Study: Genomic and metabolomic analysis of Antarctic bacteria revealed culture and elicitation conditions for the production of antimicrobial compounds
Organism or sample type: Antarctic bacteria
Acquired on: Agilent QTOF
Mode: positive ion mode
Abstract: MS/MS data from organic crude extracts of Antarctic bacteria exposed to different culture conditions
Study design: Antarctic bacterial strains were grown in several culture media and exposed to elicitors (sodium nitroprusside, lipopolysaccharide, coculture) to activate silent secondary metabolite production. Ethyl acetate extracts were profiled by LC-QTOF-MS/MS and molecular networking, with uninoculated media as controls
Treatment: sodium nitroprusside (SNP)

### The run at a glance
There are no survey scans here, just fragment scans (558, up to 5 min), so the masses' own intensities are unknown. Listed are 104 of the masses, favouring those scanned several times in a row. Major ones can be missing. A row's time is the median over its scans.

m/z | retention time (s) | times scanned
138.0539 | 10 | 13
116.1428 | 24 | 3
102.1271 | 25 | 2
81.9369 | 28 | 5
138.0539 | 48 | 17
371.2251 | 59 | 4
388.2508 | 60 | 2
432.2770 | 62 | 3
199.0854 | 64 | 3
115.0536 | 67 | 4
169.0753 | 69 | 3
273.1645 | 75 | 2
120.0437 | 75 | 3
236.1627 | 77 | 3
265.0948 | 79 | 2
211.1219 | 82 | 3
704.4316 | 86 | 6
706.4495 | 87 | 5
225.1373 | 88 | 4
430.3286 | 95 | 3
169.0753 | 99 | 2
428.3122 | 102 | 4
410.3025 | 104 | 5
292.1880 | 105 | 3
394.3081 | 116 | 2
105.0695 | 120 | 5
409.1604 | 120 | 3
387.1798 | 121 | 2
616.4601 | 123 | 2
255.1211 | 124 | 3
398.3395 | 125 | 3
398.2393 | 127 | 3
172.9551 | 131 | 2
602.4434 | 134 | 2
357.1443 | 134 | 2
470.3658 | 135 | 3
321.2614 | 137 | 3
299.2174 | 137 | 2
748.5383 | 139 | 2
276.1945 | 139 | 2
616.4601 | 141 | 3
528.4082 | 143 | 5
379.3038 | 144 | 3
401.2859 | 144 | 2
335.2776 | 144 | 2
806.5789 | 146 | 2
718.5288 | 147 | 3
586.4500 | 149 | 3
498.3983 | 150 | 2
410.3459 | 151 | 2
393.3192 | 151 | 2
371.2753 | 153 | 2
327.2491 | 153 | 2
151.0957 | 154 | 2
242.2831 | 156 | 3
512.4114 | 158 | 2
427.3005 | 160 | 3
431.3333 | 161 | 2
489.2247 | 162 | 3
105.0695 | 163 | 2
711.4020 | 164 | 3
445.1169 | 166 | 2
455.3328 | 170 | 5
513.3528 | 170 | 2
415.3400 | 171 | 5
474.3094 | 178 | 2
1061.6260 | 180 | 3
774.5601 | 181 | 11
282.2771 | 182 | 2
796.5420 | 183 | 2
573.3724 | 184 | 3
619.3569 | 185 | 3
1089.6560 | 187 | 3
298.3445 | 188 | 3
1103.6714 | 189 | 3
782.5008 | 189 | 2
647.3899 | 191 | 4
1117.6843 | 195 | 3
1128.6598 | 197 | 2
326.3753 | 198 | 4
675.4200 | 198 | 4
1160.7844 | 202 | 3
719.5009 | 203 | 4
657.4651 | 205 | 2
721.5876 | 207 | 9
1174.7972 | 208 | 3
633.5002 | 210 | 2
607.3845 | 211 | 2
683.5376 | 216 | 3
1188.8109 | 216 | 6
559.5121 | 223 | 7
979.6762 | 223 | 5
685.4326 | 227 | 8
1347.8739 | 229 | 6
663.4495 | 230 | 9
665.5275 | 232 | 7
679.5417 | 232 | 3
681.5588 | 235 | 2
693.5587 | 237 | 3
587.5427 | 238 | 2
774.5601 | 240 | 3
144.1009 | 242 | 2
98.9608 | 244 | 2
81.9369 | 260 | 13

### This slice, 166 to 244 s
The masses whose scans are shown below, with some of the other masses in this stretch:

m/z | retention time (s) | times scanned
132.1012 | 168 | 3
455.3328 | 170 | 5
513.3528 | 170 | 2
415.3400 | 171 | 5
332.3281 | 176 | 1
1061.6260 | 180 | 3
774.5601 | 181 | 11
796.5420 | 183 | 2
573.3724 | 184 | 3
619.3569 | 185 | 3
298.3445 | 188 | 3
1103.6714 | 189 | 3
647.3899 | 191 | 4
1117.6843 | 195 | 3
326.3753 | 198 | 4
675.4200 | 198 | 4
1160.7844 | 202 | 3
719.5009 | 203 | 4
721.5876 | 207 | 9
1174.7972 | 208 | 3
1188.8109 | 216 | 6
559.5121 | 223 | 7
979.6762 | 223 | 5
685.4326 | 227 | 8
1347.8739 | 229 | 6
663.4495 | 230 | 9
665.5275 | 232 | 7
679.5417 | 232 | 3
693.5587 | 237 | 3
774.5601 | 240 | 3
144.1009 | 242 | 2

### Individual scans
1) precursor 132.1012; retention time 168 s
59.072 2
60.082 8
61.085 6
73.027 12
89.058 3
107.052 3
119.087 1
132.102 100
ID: Ion formula C6H14NO2+; adduct and structure open. This scan alone may not settle the call.

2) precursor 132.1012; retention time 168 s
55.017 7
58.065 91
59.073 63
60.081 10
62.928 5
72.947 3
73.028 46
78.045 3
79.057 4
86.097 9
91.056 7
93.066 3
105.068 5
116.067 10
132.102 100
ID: Ion formula C6H14NO2+; adduct and structure open.
Assigned peaks: m/z 132.102 precursor | m/z 86.097 C5H12N+ (CH2O2 lost) | m/z 73.028 C3H5O2+ (C3H9N lost) | m/z 60.081 C3H10N+ (C3H4O2 lost) | m/z 58.065 C3H8N+ (C3H6O2 lost) | m/z 55.017 C3H3O+
Candidates for C6H13NO2 [M+H]+, with the chance of each: Beta-alanine betaine, C[N+](C)(C)CCC(=O)[O-] (44%) | something else (56%)

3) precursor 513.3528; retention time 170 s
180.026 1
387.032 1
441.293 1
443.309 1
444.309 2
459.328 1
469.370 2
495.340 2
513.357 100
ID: Best ion formula, uncertain: C30H50NaO5+.

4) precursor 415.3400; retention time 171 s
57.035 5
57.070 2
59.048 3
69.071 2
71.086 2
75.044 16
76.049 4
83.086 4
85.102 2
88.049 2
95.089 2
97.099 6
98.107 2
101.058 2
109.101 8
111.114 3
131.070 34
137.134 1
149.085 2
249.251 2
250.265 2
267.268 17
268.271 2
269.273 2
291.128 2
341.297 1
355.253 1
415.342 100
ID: Ion C24H47O5+, likely [M+H]+ of C24H46O5; structure open.
Assigned peaks: m/z 415.342 precursor | m/z 267.268 C18H35O+ | m/z 131.070 C6H11O3+ | m/z 109.101 C8H13+ | m/z 101.058 C5H9O2+ | m/z 85.102 C6H13+ | m/z 83.086 C6H11+ | m/z 75.044 C3H7O2+ | m/z 71.086 C5H11+ | m/z 69.071 C5H9+ | m/z 59.048 C3H7O+ | m/z 57.070 C4H9+ | m/z 57.035 C3H5O+

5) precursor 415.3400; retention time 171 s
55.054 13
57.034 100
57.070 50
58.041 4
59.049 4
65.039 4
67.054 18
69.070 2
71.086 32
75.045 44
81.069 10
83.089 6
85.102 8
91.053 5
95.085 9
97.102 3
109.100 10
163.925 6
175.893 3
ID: Ion C24H47O5+, likely [M+H]+ of C24H46O5; structure open.
Assigned peaks: m/z 109.100 C8H13+ | m/z 95.085 C7H11+ | m/z 91.053 C7H7+ | m/z 85.102 C6H13+ | m/z 81.069 C6H9+ | m/z 75.045 C3H7O2+ | m/z 71.086 C5H11+ | m/z 67.054 C5H7+ | m/z 59.049 C3H7O+ | m/z 57.070 C4H9+ | m/z 57.034 C3H5O+ | m/z 55.054 C4H7+
Candidates for C24H48O6 [M+H-H2O]+, with the chance of each: 3-(2,3-Dihydroxypropoxy)-2-hydroxypropyl stearate, CCCCCCCCCCCCCCCCCC(=O)OCC(O)COCC(O)CO (11%) | [2-(2,3-dihydroxypropoxy)-3-hydroxypropyl] octadecanoate, CCCCCCCCCCCCCCCCCC(=O)OCC(CO)OCC(O)CO (3%) | something else (86%)

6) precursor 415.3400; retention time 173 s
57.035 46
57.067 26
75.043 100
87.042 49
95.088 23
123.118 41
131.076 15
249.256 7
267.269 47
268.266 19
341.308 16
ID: Small ions: 123.118 C9H15+, 75.043 C3H7O2+, 57.035 C3H5O+. Ranked ion formulas (unconfirmed): C25H43N4O+, score 0.36.

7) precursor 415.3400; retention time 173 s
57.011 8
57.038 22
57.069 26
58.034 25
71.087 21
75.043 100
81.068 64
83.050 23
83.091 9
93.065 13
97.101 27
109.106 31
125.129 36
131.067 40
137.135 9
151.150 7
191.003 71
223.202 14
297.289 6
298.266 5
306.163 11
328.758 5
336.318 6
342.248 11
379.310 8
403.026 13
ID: Best ion formula, uncertain: C24H47O5+. Much of the strong signal is not assigned to this ion.

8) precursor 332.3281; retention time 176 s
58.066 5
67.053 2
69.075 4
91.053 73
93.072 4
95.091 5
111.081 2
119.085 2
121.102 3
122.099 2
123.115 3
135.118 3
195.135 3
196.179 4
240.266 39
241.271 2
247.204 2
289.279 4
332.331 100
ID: [M]+ of C23H42N: Benzyl-dimethyl-tetradecylammonium, CCCCCCCCCCCCCC[N+](C)(C)Cc1ccccc1, or an isomer much like it.
Assigned peaks: m/z 332.331 precursor | m/z 240.266 C16H34N+ (C7H8 lost) | m/z 135.118 C10H15+ | m/z 123.115 C9H15+ | m/z 121.102 C9H13+ | m/z 91.053 C7H7+ | m/z 58.066 C3H8N+

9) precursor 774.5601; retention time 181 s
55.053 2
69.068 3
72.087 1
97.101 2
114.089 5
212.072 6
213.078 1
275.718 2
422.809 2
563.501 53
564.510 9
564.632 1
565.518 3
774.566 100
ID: Ion C42H81NO9P+, likely [M+H]+ of C42H80NO9P; structure open. Likely class: Glycerophospholipids.
Assigned peaks: m/z 774.566 precursor | m/z 565.518 C36H69O4+ | m/z 563.501 C36H67O4+ | m/z 212.072 C13H10NO2+ | m/z 69.068 C5H9+

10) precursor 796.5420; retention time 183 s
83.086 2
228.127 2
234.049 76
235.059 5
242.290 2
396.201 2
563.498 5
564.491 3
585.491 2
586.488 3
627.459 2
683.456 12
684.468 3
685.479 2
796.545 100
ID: Appears at about the same time as scan 9, and together they fit one molecule, C42H80NO9P, as [M+H]+ there and [M+Na]+ here. The ion is then C42H80NNaO9P+.
Assigned peaks: m/z 796.545 precursor | m/z 234.049 C6H14NNaO5P+

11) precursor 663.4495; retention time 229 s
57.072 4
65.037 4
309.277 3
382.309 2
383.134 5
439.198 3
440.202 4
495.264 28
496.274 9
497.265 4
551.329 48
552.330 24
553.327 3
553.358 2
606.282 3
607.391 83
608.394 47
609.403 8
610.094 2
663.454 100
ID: Tris(2,4-di-tert-butylphenyl)phosphate, C42H63O4P, [M+H]+, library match (level 2). SMILES CC(C)(C)c1ccc(OP(=O)(Oc2ccc(C(C)(C)C)cc2C(C)(C)C)Oc2ccc(C(C)(C)C)cc2C(C)(C)C)c(C(C)(C)C)c1.
Assigned peaks: m/z 663.454 precursor | m/z 609.403 C38H58O4P+ (C4H6 lost) | m/z 607.391 C38H56O4P+ (C4H8 lost) | m/z 551.329 C34H48O4P+ | m/z 495.264 C30H40O4P+

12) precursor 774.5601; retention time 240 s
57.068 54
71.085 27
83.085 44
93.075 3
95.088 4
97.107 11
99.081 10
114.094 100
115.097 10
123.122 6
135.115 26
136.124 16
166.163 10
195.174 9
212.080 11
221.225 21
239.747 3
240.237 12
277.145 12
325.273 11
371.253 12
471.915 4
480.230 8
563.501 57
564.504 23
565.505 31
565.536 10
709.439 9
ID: Best ion formula, uncertain: C42H81NO9P+.
Assigned peaks: m/z 565.536 C40H69O+ | m/z 563.501 C36H67O4+ | m/z 480.230 C21H39NO9P+ | m/z 371.253 C17H40O6P+ | m/z 325.273 C20H37O3+ | m/z 221.225 C16H29+ | m/z 195.174 C13H23O+ | m/z 135.115 C10H15+ | m/z 99.081 C6H11O+ | m/z 83.085 C6H11+ | m/z 71.085 C5H11+ | m/z 57.068 C4H9+

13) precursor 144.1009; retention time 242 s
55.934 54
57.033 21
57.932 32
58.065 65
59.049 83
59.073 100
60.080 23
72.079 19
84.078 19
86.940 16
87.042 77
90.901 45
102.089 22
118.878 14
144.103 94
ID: Small ions: 72.079 C4H10N+, 60.080 C3H10N+, 59.049 C3H7O+, 58.065 C3H8N+, 57.033 C3H5O+.

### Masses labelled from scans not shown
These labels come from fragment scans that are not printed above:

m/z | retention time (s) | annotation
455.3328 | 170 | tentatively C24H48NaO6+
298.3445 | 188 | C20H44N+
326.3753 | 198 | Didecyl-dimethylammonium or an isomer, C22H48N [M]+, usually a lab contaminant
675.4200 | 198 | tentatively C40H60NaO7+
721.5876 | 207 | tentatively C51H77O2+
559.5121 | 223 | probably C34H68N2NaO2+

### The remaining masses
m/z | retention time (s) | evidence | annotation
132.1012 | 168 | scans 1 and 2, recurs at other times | probably C6H14NO2+ (perhaps background, or a peak's tail)
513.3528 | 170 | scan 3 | tentatively C30H50NaO5+
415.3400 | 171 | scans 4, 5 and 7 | probably C24H46O5 [M+H]+
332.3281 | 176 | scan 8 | Benzyl-dimethyl-tetradecylammonium or an isomer, C23H42N [M]+, usually a lab contaminant
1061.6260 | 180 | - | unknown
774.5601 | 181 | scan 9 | probably C42H80NO9P [M+H]+
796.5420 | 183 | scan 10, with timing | probably [M+Na]+ of the molecule that gives 774.5601 (C42H80NO9P)
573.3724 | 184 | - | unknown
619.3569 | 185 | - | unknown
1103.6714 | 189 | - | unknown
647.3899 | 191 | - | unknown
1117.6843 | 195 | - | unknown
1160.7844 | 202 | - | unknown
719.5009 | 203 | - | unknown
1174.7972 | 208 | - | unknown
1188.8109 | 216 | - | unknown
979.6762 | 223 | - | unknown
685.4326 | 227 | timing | probably [M+Na]+ of the molecule that gives 663.4495 (putatively Tris(2,4-di-tert-butylphenyl)phosphate), usually a lab contaminant
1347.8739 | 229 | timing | probably [2M+Na]+ of the molecule that gives 663.4495 (putatively Tris(2,4-di-tert-butylphenyl)phosphate), usually a lab contaminant
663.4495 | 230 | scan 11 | putatively Tris(2,4-di-tert-butylphenyl)phosphate, C42H63O4P [M+H]+, usually a lab contaminant
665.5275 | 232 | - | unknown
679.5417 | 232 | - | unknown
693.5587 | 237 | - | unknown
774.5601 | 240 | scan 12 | tentatively C42H81NO9P+
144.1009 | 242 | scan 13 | unknown

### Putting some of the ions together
- At 181 s, 2 masses probably come from one molecule, C42H80NO9P: 774.5601 [M+H]+ and 796.5420 [M+Na]+.
- At 230 s, 3 masses probably come from one molecule, putatively Tris(2,4-di-tert-butylphenyl)phosphate (C42H63O4P), usually a lab contaminant: 663.4495 [M+H]+, 685.4326 [M+Na]+ and 1347.8739 [2M+Na]+.